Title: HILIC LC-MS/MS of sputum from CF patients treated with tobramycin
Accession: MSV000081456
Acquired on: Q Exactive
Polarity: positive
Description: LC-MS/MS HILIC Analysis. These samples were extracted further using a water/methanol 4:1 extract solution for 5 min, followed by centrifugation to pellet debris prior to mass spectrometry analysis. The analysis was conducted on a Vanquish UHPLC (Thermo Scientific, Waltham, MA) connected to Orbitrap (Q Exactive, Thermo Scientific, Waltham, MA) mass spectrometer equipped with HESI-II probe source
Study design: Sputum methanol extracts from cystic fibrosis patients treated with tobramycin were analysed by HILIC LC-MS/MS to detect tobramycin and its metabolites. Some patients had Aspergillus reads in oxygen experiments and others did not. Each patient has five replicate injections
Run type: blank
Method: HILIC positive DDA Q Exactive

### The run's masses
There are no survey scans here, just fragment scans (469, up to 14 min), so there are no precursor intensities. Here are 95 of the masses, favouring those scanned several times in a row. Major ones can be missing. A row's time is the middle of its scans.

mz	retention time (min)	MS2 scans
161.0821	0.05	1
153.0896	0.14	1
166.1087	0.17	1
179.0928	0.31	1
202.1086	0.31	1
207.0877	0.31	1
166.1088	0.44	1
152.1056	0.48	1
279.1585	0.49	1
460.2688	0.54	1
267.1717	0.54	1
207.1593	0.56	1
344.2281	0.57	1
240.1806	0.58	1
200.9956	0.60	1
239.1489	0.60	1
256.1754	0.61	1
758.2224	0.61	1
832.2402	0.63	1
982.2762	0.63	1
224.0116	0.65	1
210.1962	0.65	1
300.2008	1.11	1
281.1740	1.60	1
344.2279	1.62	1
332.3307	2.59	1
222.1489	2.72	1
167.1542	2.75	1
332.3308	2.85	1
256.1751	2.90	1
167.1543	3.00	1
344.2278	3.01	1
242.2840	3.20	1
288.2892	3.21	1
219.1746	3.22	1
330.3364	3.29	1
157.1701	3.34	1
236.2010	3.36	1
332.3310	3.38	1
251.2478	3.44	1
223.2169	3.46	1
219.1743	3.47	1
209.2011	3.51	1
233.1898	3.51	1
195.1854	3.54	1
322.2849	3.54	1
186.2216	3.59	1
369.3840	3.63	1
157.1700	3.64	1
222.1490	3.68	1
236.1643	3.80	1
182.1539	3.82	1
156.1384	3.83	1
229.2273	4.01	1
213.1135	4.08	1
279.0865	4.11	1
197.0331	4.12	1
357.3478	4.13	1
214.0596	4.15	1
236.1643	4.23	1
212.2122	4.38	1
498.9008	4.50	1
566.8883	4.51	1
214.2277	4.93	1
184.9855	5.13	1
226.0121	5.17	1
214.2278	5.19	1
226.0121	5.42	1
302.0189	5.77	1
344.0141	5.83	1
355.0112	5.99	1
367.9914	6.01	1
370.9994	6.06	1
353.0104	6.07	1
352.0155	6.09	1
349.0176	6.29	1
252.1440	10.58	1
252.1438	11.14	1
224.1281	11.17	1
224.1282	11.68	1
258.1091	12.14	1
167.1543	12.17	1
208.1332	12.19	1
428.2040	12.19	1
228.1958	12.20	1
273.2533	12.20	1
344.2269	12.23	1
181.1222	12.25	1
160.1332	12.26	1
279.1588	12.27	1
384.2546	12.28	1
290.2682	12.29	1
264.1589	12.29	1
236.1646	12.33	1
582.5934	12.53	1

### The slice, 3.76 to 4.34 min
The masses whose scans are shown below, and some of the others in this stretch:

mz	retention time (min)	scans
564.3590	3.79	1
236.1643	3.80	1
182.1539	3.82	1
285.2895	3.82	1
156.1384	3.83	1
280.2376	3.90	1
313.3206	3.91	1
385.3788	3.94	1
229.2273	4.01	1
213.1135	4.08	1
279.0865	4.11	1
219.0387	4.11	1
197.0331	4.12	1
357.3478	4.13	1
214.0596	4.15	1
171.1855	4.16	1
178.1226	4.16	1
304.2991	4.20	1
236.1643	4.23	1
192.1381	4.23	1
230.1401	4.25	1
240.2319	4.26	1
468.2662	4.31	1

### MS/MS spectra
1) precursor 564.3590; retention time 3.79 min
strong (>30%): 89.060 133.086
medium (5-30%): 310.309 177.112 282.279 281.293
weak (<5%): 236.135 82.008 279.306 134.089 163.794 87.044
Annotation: Composition C24H54NO13+; not identified further. Class: Organooxygen compounds.
Fragment ions:
m/z 310.309 C20H40NO+
m/z 282.279 C18H36NO+
m/z 177.112 C8H17O4+
m/z 133.086 C6H13O3+
m/z 89.060 C4H9O2+

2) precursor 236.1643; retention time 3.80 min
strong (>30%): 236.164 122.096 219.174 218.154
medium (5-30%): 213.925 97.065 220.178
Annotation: Likely formula C14H21NO2 ([M+H]+, ion C14H22NO2+).
Fragment ions:
m/z 236.164 precursor
m/z 218.154 C14H20NO+ loss of H2O
m/z 122.096 C8H12N+
m/z 97.065 C6H9O+

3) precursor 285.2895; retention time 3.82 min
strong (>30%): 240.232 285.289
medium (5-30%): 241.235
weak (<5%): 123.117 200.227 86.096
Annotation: Likely formula C17H36N2O ([M+H]+, ion C17H37N2O+).
Fragment ions:
m/z 285.289 precursor
m/z 240.232 C15H30NO+ loss of C2H7N
m/z 123.117 C9H15+
Structure candidates for C17H36N2O [M+H]+, most likely first:
N-[2-(dimethylamino)ethyl]tridecanamide, CCCCCCCCCCCCC(=O)NCCN(C)C (37%)
N-[3-(Dimethylamino)propyl]dodecanamide, CCCCCCCCCCCC(=O)NCCCN(C)C (12%)
N-[3-(ethylamino)propyl]dodecanamide, CCCCCCCCCCCC(=O)NCCCNCC (7%)
not listed (44%)

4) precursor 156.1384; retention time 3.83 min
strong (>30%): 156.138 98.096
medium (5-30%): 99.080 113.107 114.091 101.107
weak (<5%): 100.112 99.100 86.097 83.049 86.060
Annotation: Likely formula C9H17NO ([M+H]+, ion C9H18NO+).
Fragment ions:
m/z 156.138 precursor
m/z 114.091 C6H12NO+ loss of C3H6
m/z 100.112 C6H14N+ loss of C3H4O
m/z 99.080 C6H11O+ loss of C3H7N
m/z 98.096 C6H12N+ loss of C3H6O
m/z 86.097 C5H12N+ loss of C4H6O
m/z 86.060 C4H8NO+ loss of C5H10
m/z 83.049 C5H7O+ loss of C4H11N

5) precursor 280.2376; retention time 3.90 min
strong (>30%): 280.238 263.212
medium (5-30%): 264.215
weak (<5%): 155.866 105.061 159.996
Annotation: Likely formula C16H29N3O ([M+H]+, ion C16H30N3O+). A better scan would help confirm this.
Fragment ions:
m/z 280.238 precursor
m/z 263.212 C16H27N2O+ loss of NH3

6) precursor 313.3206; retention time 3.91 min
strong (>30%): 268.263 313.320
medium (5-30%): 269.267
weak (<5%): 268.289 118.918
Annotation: Likely N-[3-(dimethylamino)propyl]tetradecanamide, CCCCCCCCCCCCCC(=O)NCCCN(C)C or a close isomer (C19H40N2O, [M+H]+). Class: Fatty Acyls.
Fragment ions:
m/z 313.320 precursor
m/z 268.263 C17H34NO+ loss of C2H7N

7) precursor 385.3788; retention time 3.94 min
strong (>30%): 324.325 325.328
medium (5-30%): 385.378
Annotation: Likely formula C23H48N2O2 ([M+H]+, ion C23H49N2O2+).
Fragment ions:
m/z 385.378 precursor
m/z 324.325 C21H42NO+ loss of C2H7NO
Structure candidates for C23H48N2O2 [M+H]+, most likely first:
N,N-dimethyl-3-(octadecanoylamino)propan-1-amine oxide, CCCCCCCCCCCCCCCCCC(=O)NCCC[N+](C)(C)[O-] (26%)
N-[2-(2-hydroxyethylamino)ethyl]nonadecanamide, CCCCCCCCCCCCCCCCCCC(=O)NCCNCCO (6%)
CC(C)CCCCCCCCCCCCCCC(=O)NCCC[N+](C)(C)[O-] (5%)
not listed (63%)

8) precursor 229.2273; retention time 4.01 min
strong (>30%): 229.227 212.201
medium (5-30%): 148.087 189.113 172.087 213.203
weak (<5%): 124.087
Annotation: Likely formula C13H28N2O ([M+H]+, ion C13H29N2O+).
Fragment ions:
m/z 229.227 precursor
m/z 212.201 C13H26NO+ loss of NH3
Structure candidates for C13H28N2O [M+H]+, most likely first:
N-(3-aminopropyl)decanamide, CCCCCCCCCC(=O)NCCCN (12%)
N-(2-aminoethyl)undecanamide, CCCCCCCCCCC(=O)NCCN (6%)
CCCCCCCNC(=O)CCCCCN (in silico) (3%)
not listed (79%)

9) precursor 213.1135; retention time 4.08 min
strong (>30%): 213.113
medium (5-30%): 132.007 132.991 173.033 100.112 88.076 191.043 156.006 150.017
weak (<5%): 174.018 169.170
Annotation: Likely inorganic or metal-containing ion. A better scan would help confirm this.

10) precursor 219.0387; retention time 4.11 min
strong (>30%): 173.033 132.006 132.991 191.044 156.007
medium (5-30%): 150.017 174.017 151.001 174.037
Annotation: Precursor loses CO to 191.044, CH3NO to 174.017, CH2O2 to 173.033. No confident formula. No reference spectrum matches.

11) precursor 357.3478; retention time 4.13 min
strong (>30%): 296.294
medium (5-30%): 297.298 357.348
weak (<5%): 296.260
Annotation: Likely formula C21H44N2O2 ([M+H]+, ion C21H45N2O2+).
Fragment ions:
m/z 357.348 precursor
m/z 296.294 C19H38NO+ loss of C2H7NO
Structure candidates for C21H44N2O2 [M+H]+, most likely first:
3-(hexadecanoylamino)-N,N-dimethylpropan-1-amine oxide, CCCCCCCCCCCCCCCC(=O)NCCC[N+](C)(C)[O-] (13%)
N-[2-(2-hydroxyethylamino)ethyl]heptadecanamide, CCCCCCCCCCCCCCCCC(=O)NCCNCCO (6%)
N-[3-(2-hydroxyethylamino)propyl]hexadecanamide, CCCCCCCCCCCCCCCC(=O)NCCCNCCO (6%)
not listed (75%)

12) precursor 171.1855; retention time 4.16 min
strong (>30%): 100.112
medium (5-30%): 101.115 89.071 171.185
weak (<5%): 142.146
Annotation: Likely formula C10H22N2 ([M+H]+, ion C10H23N2+).
Fragment ions:
m/z 171.185 precursor
m/z 100.112 C6H14N+ loss of C4H9N

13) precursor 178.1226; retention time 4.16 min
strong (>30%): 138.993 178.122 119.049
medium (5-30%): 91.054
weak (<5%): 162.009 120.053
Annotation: Ion formula probably C11H16NO+. Some main peaks are unassigned, so the spectrum may be mixed.

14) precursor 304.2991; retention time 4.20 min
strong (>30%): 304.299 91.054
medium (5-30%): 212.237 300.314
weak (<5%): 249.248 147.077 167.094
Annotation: Composition C21H38N+; not identified further. Class: Benzene and substituted derivatives.
Fragment ions:
m/z 304.299 precursor
m/z 212.237 C14H30N+ loss of C7H8
m/z 91.054 C7H7+

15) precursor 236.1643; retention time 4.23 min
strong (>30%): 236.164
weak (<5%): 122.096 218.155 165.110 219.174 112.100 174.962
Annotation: Composition C14H22NO2+; not identified further.

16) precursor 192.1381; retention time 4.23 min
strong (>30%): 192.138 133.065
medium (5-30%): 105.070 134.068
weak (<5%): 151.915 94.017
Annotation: Composition C12H18NO+; not identified further.
Fragment ions:
m/z 192.138 precursor
m/z 133.065 C9H9O+ loss of C3H9N
m/z 105.070 C8H9+ loss of C4H9NO
Structure candidates for C12H18NO [M]+, most likely first:
trimethyl-[2-(4-methylphenyl)-2-oxoethyl]azanium, Cc1ccc(C(=O)C[N+](C)(C)C)cc1 (22%)
not listed (78%)

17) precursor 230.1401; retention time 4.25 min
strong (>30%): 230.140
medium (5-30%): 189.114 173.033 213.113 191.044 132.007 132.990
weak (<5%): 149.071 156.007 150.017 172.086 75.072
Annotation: Composition C12H16N5+; not identified further. A better scan would help confirm this.

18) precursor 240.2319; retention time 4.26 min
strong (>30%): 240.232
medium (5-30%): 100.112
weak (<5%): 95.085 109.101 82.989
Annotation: Likely formula C15H29NO ([M+H]+, ion C15H30NO+).
Fragment ions:
m/z 240.232 precursor
m/z 109.101 C8H13+
m/z 100.112 C6H14N+
m/z 95.085 C7H11+

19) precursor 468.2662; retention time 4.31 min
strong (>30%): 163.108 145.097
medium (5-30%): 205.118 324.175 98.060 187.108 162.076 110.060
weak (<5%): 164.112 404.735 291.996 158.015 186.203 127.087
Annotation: Likely Tobramycin, NCC1OC(OC2C(N)CC(N)C(OC3OC(CO)C(O)C(N)C3O)C2O)C(N)CC1O (C18H37N5O9, [M+H]+). Class: Organooxygen compounds.
Fragment ions:
m/z 324.175 C12H26N3O7+ (piece *OC1C(N)CC(N)C(OC2OC(CO)C(O)C(N)C2O)C1O)
m/z 205.118 C8H17N2O4+
m/z 187.108 C8H15N2O3+
m/z 163.108 C6H15N2O3+ (piece *OC1OC(CN)C(O)CC1N)
m/z 162.076 C6H12NO4+ (piece *C1OC(CO)C(O)C(N)C1O)
m/z 145.097 C6H13N2O2+ (piece *C1OC(CN)C(O)CC1N)
m/z 110.060 C6H8NO+
m/z 98.060 C5H8NO+
Structure candidates for C18H37N5O9 [M+H]+, most likely first:
Tobramycin, NCC1OC(OC2C(N)CC(N)C(OC3OC(CO)C(O)C(N)C3O)C2O)C(N)CC1O (88%)
not listed (12%)

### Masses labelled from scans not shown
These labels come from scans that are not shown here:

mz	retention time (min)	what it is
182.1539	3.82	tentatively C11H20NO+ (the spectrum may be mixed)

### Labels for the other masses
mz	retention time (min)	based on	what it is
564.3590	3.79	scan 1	C24H54NO13+
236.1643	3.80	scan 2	probably C14H21NO2 [M+H]+
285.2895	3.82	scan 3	probably C17H36N2O [M+H]+
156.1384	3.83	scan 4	probably C9H17NO [M+H]+
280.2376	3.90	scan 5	probably C16H29N3O [M+H]+
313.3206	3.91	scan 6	likely N-[3-(dimethylamino)propyl]tetradecanamide or an isomer, C19H40N2O [M+H]+, usually a lab contaminant
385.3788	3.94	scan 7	probably C23H48N2O2 [M+H]+
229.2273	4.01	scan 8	probably C13H28N2O [M+H]+
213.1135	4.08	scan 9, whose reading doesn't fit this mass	unknown
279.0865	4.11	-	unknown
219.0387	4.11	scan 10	unknown
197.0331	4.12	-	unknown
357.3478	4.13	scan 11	probably C21H44N2O2 [M+H]+
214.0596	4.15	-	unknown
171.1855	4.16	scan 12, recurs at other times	probably C10H22N2 [M+H]+ (perhaps background, or a peak's tail)
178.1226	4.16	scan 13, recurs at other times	tentatively C11H16NO+ (the spectrum may be mixed) (perhaps background, or a peak's tail)
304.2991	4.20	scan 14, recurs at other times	C21H38N+ (perhaps background, or a peak's tail)
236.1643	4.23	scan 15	probably C14H22NO2+
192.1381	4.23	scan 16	C12H18NO+
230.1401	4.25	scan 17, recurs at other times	probably C12H16N5+ (perhaps background, or a peak's tail)
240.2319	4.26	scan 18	probably C15H29NO [M+H]+
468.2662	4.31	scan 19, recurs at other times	likely Tobramycin, C18H37N5O9 [M+H]+ (perhaps background, or a peak's tail)